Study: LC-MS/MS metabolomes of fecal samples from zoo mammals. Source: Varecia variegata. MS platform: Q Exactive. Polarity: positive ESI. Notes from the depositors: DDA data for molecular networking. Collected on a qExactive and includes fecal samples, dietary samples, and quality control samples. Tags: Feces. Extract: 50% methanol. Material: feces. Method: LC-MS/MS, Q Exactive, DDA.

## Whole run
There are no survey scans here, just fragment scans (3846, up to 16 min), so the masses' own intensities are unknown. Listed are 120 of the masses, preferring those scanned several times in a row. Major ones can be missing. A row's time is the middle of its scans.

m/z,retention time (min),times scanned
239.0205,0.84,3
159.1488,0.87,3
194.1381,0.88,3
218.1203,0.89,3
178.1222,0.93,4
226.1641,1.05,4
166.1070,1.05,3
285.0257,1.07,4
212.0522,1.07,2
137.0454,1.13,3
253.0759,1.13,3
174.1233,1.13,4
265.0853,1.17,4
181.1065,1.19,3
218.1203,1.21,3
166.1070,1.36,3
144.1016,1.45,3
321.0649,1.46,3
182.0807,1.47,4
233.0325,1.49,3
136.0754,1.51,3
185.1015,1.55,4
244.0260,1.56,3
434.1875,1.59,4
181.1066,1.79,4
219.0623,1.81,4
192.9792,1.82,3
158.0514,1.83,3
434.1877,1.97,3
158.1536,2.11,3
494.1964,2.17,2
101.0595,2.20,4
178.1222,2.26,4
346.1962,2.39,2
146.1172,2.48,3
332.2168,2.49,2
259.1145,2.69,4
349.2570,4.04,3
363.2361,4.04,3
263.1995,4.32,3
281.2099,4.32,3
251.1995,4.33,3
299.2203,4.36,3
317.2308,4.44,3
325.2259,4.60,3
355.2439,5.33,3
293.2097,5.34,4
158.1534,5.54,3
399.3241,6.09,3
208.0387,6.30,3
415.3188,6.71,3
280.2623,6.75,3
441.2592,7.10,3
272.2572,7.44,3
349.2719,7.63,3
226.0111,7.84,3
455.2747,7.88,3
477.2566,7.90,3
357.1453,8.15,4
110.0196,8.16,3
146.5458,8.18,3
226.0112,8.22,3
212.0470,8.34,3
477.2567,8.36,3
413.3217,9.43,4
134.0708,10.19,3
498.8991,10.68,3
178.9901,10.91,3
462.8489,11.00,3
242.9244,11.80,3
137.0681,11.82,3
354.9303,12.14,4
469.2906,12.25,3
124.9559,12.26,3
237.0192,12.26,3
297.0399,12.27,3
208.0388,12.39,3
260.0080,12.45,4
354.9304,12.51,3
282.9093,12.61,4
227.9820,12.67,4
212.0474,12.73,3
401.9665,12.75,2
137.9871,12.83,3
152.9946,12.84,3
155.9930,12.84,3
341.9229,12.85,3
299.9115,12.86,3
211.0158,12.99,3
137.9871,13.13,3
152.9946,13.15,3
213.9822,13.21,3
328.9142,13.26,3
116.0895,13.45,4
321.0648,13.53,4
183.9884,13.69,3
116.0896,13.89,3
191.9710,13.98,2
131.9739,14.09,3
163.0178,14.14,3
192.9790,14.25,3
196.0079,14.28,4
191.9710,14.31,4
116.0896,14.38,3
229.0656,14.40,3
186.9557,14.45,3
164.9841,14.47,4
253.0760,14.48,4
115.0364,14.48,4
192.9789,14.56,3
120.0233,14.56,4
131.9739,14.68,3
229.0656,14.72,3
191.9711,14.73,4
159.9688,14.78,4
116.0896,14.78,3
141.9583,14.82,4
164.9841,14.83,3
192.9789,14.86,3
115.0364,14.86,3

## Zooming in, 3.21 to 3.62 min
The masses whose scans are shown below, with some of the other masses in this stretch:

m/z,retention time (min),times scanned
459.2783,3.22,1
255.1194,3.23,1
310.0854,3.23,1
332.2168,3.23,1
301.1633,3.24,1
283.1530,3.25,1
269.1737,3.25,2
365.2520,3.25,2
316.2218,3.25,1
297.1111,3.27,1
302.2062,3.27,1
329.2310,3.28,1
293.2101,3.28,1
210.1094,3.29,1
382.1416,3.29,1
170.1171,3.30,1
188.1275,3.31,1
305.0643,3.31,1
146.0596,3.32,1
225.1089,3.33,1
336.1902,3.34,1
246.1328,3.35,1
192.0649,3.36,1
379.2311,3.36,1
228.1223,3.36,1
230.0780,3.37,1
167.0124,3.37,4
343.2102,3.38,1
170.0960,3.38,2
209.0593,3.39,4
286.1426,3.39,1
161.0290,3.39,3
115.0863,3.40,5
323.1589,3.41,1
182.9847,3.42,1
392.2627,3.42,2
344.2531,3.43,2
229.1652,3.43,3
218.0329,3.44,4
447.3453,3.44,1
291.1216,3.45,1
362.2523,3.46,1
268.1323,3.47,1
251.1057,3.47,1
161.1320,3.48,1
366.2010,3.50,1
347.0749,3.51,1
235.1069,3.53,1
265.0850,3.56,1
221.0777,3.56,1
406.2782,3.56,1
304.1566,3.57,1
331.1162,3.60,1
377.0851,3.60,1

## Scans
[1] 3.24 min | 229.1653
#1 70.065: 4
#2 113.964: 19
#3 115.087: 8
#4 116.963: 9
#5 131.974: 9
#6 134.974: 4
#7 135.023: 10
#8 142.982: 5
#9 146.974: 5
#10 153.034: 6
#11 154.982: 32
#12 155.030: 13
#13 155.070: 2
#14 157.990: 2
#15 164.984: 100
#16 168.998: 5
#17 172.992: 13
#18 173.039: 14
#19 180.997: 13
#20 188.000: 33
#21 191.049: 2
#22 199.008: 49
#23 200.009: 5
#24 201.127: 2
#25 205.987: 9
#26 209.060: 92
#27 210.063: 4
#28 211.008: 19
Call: Ion formula probably C10H21N4O2+. The call may need more than this one scan. Much of the strong signal is not assigned to this ion.

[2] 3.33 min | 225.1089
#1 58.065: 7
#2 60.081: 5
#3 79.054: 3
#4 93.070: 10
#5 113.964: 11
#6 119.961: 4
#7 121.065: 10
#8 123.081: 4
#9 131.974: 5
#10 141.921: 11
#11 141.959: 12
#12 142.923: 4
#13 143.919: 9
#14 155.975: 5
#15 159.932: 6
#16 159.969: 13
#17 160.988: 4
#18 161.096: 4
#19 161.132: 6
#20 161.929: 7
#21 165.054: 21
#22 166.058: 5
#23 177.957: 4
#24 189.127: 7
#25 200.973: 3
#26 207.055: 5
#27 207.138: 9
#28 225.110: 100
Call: Composition C10H18NaO4+; not identified further. Another ion of the same compound would help confirm this.

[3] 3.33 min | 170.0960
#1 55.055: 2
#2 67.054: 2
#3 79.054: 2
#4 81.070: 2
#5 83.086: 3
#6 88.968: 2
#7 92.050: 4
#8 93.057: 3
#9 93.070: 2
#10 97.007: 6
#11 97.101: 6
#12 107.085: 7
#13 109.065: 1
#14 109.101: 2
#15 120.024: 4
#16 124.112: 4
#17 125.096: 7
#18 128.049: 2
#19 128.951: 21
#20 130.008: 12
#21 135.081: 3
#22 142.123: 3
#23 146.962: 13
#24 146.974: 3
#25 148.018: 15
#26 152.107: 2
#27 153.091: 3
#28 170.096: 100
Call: Ion formula probably C12H12N+.

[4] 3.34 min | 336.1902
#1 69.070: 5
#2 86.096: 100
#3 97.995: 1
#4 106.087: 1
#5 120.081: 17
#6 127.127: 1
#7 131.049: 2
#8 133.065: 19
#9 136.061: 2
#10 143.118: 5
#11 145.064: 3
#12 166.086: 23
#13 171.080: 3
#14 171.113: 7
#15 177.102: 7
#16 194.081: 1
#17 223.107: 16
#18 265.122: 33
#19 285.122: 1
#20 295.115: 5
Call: Tentatively Ile-Gly-Phe, CCC(C)C(N)C(=O)NCC(=O)NC(Cc1ccccc1)C(=O)O or a related isomer (C17H25N3O4, [M+H]+). Class: Polypeptides.
Assigned peaks:
223.107: C11H15N2O3+
177.102: C10H13N2O+
171.113: C8H15N2O2+
166.086: C9H12NO2+
143.118: C7H15N2O+
133.065: C9H9O+
120.081: C8H10N+
86.096: C5H12N+
69.070: C5H9+

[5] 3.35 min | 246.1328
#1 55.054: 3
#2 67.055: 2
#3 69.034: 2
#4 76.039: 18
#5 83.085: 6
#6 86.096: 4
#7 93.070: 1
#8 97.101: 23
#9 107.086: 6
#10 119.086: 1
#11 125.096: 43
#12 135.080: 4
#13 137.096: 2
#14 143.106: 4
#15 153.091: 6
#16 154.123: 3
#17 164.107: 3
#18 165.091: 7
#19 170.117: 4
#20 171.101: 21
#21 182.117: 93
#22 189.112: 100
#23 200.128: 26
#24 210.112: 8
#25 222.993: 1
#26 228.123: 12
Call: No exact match. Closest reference: Suberyl glycine, O=C(O)CCCCCCC(O)=NCC(=O)O ([M+H]+ 232.1179), shifted by +14.0157 (+CH2). Formula C11H19NO5, [M+H]+. Likely change: one more CH2 (methylated form or homolog).
Assigned peaks:
228.123: C11H18NO4+
210.112: C11H16NO3+
200.128: C10H18NO3+
189.112: C9H17O4+
182.117: C10H16NO2+
171.101: C9H15O3+
170.117: C9H16NO2+
165.091: C10H13O2+
164.107: C10H14NO+
154.123: C9H16NO+
153.091: C9H13O2+
143.106: C8H15O2+
137.096: C9H13O+
125.096: C8H13O+
107.086: C8H11+
97.101: C7H13+
93.070: C7H9+
83.085: C6H11+
76.039: C2H6NO2+
55.054: C4H7+

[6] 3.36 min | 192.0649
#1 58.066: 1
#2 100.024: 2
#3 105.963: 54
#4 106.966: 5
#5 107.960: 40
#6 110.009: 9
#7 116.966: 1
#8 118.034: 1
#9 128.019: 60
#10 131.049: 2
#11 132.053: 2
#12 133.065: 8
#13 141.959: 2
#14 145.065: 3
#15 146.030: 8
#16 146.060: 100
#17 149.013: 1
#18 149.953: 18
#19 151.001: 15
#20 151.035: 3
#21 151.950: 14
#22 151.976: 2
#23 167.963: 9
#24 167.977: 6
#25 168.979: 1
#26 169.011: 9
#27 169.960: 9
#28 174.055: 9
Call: Likely formula C10H9NO3 ([M+H]+, ion C10H10NO3+). Much of the strong signal is not assigned to this ion.

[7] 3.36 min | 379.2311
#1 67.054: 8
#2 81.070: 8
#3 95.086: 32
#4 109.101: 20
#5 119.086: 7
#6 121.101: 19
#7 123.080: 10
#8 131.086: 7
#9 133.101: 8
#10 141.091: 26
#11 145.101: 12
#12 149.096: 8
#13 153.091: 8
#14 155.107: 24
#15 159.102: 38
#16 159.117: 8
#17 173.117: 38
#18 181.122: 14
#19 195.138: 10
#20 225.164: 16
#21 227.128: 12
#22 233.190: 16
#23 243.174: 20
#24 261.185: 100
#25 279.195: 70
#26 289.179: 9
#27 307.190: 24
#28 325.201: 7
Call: Ion formula probably C18H35O8+.
Assigned peaks:
325.201: C18H29O5+
307.190: C18H27O4+
289.179: C18H25O3+
279.195: C17H27O3+
261.185: C17H25O2+
243.174: C17H23O+
233.190: C16H25O+
195.138: C12H19O2+
181.122: C11H17O2+
173.117: C9H17O3+
159.117: C12H15+
159.102: C8H15O3+
155.107: C9H15O2+
153.091: C9H13O2+
149.096: C10H13O+
145.101: C11H13+
141.091: C8H13O2+
133.101: C10H13+
131.086: C10H11+
123.080: C8H11O+
121.101: C9H13+
119.086: C9H11+
109.101: C8H13+
95.086: C7H11+
81.070: C6H9+
67.054: C5H7+

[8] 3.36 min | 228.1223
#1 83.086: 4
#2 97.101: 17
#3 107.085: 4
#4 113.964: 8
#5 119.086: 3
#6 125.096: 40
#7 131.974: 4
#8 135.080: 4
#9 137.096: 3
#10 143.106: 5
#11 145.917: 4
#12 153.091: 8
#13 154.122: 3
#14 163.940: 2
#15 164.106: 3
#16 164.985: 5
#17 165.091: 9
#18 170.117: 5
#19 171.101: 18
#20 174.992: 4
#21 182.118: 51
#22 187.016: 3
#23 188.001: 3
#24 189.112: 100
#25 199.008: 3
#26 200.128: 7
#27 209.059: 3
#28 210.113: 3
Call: Appears at about the same time as scan 5, and the two masses fit one molecule, C11H19NO5, as [M+H]+ there and [M+H-H2O]+ here. That would make the ion C11H18NO4+.
Structure candidates for C11H19NO5 [M+H-H2O]+, most likely first:
9-(carboxymethylamino)-9-oxononanoic acid, O=C(O)CCCCCCCC(=O)NCC(=O)O (in silico), p=0.13
not listed, p=0.87
Assigned peaks:
200.128: C10H18NO3+
189.112: C9H17O4+
182.118: C10H16NO2+
171.101: C9H15O3+
170.117: C9H16NO2+
165.091: C10H13O2+
153.091: C9H13O2+
143.106: C8H15O2+
135.080: C9H11O+
125.096: C8H13O+
107.085: C8H11+
97.101: C7H13+

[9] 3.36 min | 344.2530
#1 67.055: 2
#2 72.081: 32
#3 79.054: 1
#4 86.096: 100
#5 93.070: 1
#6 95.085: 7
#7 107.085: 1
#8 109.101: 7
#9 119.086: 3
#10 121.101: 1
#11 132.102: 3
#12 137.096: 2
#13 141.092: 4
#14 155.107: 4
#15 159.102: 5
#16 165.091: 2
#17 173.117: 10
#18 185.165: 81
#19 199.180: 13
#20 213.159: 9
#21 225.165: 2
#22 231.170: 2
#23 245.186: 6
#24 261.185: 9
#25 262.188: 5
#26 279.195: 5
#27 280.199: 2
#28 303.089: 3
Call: Likely formula C17H33N3O4 ([M+H]+, ion C17H34N3O4+). Class: Polypeptides.
Structure candidates for C17H33N3O4 [M+H]+, most likely first:
Val-Ile-Ile, CCC(C)C(NC(=O)C(NC(=O)C(N)C(C)C)C(C)CC)C(=O)O, p=0.06
Val-Ile-Leu, CCC(C)C(NC(=O)C(N)C(C)C)C(=O)NC(CC(C)C)C(=O)O, p=0.04
Val-Leu-Ile, CCC(C)C(NC(=O)C(CC(C)C)NC(=O)C(N)C(C)C)C(=O)O, p=0.03
not listed, p=0.87
Assigned peaks:
245.186: C12H25N2O3+
213.159: C11H21N2O2+
199.180: C11H23N2O+
185.165: C10H21N2O+
173.117: C9H17O3+
159.102: C8H15O3+
155.107: C9H15O2+
109.101: C8H13+
95.085: C7H11+
86.096: C5H12N+
72.081: C4H10N+

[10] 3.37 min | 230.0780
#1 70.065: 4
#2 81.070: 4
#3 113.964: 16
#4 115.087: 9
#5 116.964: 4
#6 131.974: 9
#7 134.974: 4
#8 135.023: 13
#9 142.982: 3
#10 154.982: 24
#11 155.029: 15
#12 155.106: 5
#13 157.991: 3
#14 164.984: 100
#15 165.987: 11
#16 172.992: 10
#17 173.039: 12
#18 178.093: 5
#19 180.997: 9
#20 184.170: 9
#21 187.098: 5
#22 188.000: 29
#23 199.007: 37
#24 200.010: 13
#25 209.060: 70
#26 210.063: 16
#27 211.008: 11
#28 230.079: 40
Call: Ion formula probably C11H13NNaO3+. Another ion of the same compound would help confirm this. Much of the strong signal is not assigned to this ion.

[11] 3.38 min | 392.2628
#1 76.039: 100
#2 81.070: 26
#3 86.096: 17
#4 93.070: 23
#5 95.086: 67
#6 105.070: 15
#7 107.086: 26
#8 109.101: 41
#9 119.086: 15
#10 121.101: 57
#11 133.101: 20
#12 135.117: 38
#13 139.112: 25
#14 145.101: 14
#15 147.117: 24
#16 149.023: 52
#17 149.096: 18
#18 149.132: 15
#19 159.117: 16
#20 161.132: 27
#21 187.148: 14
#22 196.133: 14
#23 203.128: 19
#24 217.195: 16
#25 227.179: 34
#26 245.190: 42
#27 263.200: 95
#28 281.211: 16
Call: Likely formula C19H37NO7 ([M+H]+, ion C19H38NO7+). Class: Carboxylic acids and derivatives.
Structure candidates for C19H37NO7 [M+H]+, most likely first:
O=C(O)CNC(=O)CCCCCCCC(O)C(O)CCCCCC(O)CO (in silico), p=0.12
not listed, p=0.88
Assigned peaks:
281.211: C17H29O3+
263.200: C17H27O2+
245.190: C17H25O+
227.179: C17H23+
217.195: C16H25+
203.128: C10H19O4+
196.133: C11H18NO2+
187.148: C14H19+
161.132: C12H17+
159.117: C12H15+
149.132: C11H17+
149.096: C10H13O+
149.023: C8H5O3+
147.117: C11H15+
145.101: C11H13+
139.112: C9H15O+
135.117: C10H15+
133.101: C10H13+
121.101: C9H13+
119.086: C9H11+
109.101: C8H13+
107.086: C8H11+
105.070: C8H9+
95.086: C7H11+
93.070: C7H9+
86.096: C5H12N+
81.070: C6H9+
76.039: C2H6NO2+

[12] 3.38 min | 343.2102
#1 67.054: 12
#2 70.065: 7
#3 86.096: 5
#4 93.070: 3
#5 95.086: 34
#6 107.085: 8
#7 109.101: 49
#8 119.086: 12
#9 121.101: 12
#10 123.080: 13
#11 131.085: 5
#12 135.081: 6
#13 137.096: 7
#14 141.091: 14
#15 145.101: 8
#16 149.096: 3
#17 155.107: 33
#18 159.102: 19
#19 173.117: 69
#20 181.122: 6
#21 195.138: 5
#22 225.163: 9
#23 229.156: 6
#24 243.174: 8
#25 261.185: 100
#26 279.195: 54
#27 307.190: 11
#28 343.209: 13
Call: Composition C18H31O6+; not identified further.
Assigned peaks:
343.209: precursor
307.190: C18H27O4+
279.195: C17H27O3+
261.185: C17H25O2+
243.174: C17H23O+
225.163: C17H21+
195.138: C12H19O2+
181.122: C11H17O2+
173.117: C9H17O3+
159.102: C8H15O3+
155.107: C9H15O2+
145.101: C11H13+
141.091: C8H13O2+
137.096: C9H13O+
135.081: C9H11O+
131.085: C10H11+
123.080: C8H11O+
121.101: C9H13+
119.086: C9H11+
109.101: C8H13+
107.085: C8H11+
95.086: C7H11+
67.054: C5H7+

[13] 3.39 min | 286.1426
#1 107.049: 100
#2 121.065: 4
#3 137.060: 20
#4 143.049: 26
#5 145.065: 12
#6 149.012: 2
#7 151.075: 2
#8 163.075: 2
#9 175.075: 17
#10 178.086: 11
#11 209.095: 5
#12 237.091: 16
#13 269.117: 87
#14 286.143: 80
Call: Level 2: Coclaurine | C17H19NO3 | [M+H]+ | COc1cc2c(cc1O)C(Cc1ccc(O)cc1)NCC2. Class: Isoquinolines and derivatives.
Assigned peaks:
286.143: precursor
269.117: C17H17O3+
237.091: C16H13O2+
209.095: C15H13O+
178.086: C10H12NO2+ (piece *C1NCCc2cc(OC)c(O)cc21)
175.075: C11H11O2+
163.075: C10H11O2+
151.075: C9H11O2+
145.065: C10H9O+
143.049: C10H7O+
137.060: C8H9O2+
121.065: C8H9O+
107.049: C7H7O+ hydroxybenzyl

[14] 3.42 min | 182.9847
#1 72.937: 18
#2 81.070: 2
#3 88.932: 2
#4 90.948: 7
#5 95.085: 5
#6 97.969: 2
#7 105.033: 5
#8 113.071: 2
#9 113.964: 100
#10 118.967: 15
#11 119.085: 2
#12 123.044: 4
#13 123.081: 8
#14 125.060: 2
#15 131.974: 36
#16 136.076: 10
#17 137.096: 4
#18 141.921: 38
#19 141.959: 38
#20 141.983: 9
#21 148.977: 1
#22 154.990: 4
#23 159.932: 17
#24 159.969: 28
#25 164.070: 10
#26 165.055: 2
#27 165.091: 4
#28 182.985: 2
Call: Likely iron adduct ion: FeC5H7N2O2+. This scan alone may not settle the call.

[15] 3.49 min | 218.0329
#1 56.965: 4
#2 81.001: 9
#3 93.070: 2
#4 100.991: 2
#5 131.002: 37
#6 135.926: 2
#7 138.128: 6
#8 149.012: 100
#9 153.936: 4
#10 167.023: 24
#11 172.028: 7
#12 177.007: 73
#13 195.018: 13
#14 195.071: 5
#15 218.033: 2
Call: Reads as metal adduct ion.

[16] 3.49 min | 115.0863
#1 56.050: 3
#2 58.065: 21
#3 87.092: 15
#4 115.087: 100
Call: [M+H]+ of C5H10N2O; best candidate, uncertain: 1,3-Dimethyl-2-imidazolidinone, CN1CCN(C)C1=O.
Structure candidates for C5H10N2O [M+H]+, most likely first:
1,3-Dimethyl-2-imidazolidinone, CN1CCN(C)C1=O, p=0.68
1-methylpiperazin-2-one, CN1CCNCC1=O, p=0.07
not listed, p=0.25
Assigned peaks:
115.087: precursor
87.092: C4H11N2+
58.065: C3H8N+
56.050: C3H6N+

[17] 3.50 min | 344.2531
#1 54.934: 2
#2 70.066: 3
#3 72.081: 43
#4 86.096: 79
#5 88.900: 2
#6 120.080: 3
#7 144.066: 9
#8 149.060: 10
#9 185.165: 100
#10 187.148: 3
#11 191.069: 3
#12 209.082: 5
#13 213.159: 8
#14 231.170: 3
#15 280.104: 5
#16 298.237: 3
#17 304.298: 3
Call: Likely formula C17H33N3O4 ([M+H]+, ion C17H34N3O4+). Class: Polypeptides.
Structure candidates for C17H33N3O4 [M+H]+, most likely first:
Val-Ile-Ile, CCC(C)C(NC(=O)C(NC(=O)C(N)C(C)C)C(C)CC)C(=O)O, p=0.06
Val-Ile-Leu, CCC(C)C(NC(=O)C(N)C(C)C)C(=O)NC(CC(C)C)C(=O)O, p=0.04
Val-Leu-Ile, CCC(C)C(NC(=O)C(CC(C)C)NC(=O)C(N)C(C)C)C(=O)O, p=0.03
not listed, p=0.87
Assigned peaks:
213.159: C11H21N2O2+
185.165: C10H21N2O+
149.060: C9H9O2+
144.066: C6H10NO3+
86.096: C5H12N+
72.081: C4H10N+

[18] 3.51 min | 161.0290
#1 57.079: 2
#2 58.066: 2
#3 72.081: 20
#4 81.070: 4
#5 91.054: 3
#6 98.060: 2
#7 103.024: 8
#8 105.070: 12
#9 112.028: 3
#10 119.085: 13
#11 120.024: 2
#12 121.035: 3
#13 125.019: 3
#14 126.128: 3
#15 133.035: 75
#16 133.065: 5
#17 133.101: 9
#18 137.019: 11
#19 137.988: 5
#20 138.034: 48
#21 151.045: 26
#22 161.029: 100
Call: Likely magnesium adduct ion: MgC4H9O5+.

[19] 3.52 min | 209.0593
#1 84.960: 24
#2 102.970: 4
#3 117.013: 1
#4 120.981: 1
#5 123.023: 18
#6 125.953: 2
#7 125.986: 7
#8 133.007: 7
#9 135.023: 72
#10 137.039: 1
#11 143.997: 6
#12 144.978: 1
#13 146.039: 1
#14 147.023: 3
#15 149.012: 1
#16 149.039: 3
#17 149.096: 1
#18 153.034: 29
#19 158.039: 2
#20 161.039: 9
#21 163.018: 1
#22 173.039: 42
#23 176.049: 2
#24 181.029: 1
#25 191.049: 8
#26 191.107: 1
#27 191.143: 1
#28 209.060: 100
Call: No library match. Ranked ion formulas (unconfirmed): C14H9O2+ 0.86. Neutral losses: H2O to 191.049, 2 H2O to 173.039.

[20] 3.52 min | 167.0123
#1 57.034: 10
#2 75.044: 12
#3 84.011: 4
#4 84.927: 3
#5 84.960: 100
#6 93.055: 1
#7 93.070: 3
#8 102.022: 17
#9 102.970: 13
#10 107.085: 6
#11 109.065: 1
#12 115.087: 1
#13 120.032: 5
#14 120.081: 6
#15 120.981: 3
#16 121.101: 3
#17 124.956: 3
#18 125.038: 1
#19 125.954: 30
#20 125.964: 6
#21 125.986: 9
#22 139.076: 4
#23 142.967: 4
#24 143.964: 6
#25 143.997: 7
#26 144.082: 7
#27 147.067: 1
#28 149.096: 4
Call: Reads as inorganic or metal-containing ion. This scan alone may not settle the call.

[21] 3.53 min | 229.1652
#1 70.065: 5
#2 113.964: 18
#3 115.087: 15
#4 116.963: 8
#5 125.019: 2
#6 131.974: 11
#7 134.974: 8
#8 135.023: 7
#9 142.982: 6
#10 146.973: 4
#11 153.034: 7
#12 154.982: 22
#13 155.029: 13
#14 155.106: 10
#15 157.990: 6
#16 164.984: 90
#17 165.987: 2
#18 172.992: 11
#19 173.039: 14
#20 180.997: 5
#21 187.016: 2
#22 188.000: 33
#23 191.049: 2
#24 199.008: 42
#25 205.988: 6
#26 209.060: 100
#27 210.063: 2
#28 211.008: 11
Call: Ion formula probably C10H21N4O2+. The call may need more than this one scan. Much of the strong signal is not assigned to this ion.

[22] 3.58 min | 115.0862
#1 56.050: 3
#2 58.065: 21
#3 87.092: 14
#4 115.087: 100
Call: [M+H]+ of C5H10N2O; best candidate, uncertain: 1,3-Dimethyl-2-imidazolidinone, CN1CCN(C)C1=O.
Structure candidates for C5H10N2O [M+H]+, most likely first:
1,3-Dimethyl-2-imidazolidinone, CN1CCN(C)C1=O, p=0.68
1-methylpiperazin-2-one, CN1CCNCC1=O, p=0.07
not listed, p=0.25
Assigned peaks:
115.087: precursor
87.092: C4H11N2+
58.065: C3H8N+
56.050: C3H6N+

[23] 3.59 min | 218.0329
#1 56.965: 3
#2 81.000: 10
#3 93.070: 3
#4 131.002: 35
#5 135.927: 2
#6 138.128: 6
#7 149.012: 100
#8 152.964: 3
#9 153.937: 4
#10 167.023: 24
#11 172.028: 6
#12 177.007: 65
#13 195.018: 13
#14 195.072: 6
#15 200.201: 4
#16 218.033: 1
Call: Reads as metal adduct ion.

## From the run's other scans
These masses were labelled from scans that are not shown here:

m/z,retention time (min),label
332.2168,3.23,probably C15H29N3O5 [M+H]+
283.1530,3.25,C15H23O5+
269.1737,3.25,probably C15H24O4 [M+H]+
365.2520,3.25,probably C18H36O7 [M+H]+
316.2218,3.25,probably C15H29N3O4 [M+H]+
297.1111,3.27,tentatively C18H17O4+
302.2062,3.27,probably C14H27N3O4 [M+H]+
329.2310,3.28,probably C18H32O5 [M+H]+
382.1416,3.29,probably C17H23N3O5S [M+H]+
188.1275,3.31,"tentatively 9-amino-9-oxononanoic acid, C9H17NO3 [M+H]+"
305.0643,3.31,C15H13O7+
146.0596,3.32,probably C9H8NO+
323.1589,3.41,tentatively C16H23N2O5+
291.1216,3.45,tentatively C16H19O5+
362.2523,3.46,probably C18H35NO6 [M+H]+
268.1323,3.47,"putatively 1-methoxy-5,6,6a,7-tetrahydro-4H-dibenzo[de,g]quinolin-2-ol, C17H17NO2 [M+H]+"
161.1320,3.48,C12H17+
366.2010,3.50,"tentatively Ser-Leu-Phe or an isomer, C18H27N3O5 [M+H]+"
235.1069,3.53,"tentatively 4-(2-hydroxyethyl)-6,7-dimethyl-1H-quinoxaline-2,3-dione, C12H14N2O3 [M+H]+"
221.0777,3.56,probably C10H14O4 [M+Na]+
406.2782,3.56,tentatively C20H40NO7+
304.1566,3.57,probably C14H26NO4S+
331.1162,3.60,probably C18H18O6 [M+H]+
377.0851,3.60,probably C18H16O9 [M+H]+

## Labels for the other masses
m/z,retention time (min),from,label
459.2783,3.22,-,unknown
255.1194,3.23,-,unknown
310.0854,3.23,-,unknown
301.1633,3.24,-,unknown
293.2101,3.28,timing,probably [M+H-2H2O]+ of the molecule that gives 329.2310 (C18H32O5)
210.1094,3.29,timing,probably [M+Na]+ of the molecule that gives 188.1275 (tentatively 9-amino-9-oxononanoic acid)
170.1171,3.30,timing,probably [M+H-H2O]+ of the molecule that gives 188.1275 (tentatively 9-amino-9-oxononanoic acid)
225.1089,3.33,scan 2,probably C10H18NaO4+
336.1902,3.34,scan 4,"tentatively Ile-Gly-Phe or an isomer, C17H25N3O4 [M+H]+"
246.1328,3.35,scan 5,probably C11H19NO5 [M+H]+
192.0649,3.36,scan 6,probably C10H9NO3 [M+H]+ (the spectrum may be mixed)
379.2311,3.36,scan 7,tentatively C18H35O8+
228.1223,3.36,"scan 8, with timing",probably [M+H-H2O]+ of the molecule that gives 246.1328 (C11H19NO5)
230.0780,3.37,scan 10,tentatively C11H13NNaO3+ (the spectrum may be mixed)
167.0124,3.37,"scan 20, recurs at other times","probably an inorganic or metal-containing ion (perhaps background, or a peak's tail)"
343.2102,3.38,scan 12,C18H31O6+
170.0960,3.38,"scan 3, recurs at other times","tentatively C12H12N+ (perhaps background, or a peak's tail)"
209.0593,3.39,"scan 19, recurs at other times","unknown (perhaps background, or a peak's tail)"
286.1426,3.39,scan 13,"putatively Coclaurine, C17H19NO3 [M+H]+"
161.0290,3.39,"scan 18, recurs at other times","probably a magnesium adduct ion (perhaps background, or a peak's tail)"
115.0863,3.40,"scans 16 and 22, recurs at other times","tentatively 1,3-Dimethyl-2-imidazolidinone, C5H10N2O [M+H]+ (perhaps background, or a peak's tail)"
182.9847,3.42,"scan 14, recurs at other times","probably an iron adduct ion (perhaps background, or a peak's tail)"
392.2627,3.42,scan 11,probably C19H37NO7 [M+H]+
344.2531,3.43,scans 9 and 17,probably C17H33N3O4 [M+H]+
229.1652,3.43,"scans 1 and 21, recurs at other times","tentatively C10H21N4O2+ (the spectrum may be mixed) (perhaps background, or a peak's tail)"
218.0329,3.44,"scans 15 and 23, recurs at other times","probably a metal adduct ion (perhaps background, or a peak's tail)"
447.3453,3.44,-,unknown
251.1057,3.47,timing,probably [M+H-NH3]+ of the molecule that gives 268.1323 (C17H17NO2)
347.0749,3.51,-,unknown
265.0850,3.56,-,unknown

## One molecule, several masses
- At 3.28 min, 2 masses probably come from one molecule, C18H32O5: 329.2310 [M+H]+ and 293.2101 [M+H-2H2O]+.
- At 3.31 min, 3 masses probably come from one molecule, tentatively 9-amino-9-oxononanoic acid (C9H17NO3): 188.1275 [M+H]+, 210.1094 [M+Na]+ and 170.1171 [M+H-H2O]+.
- At 3.35 min, 2 masses probably come from one molecule, C11H19NO5: 246.1328 [M+H]+ and 228.1223 [M+H-H2O]+.
- At 3.47 min, 2 masses probably come from one molecule, putatively 1-methoxy-5,6,6a,7-tetrahydro-4H-dibenzo[de,g]quinolin-2-ol (C17H17NO2): 268.1323 [M+H]+ and 251.1057 [M+H-NH3]+.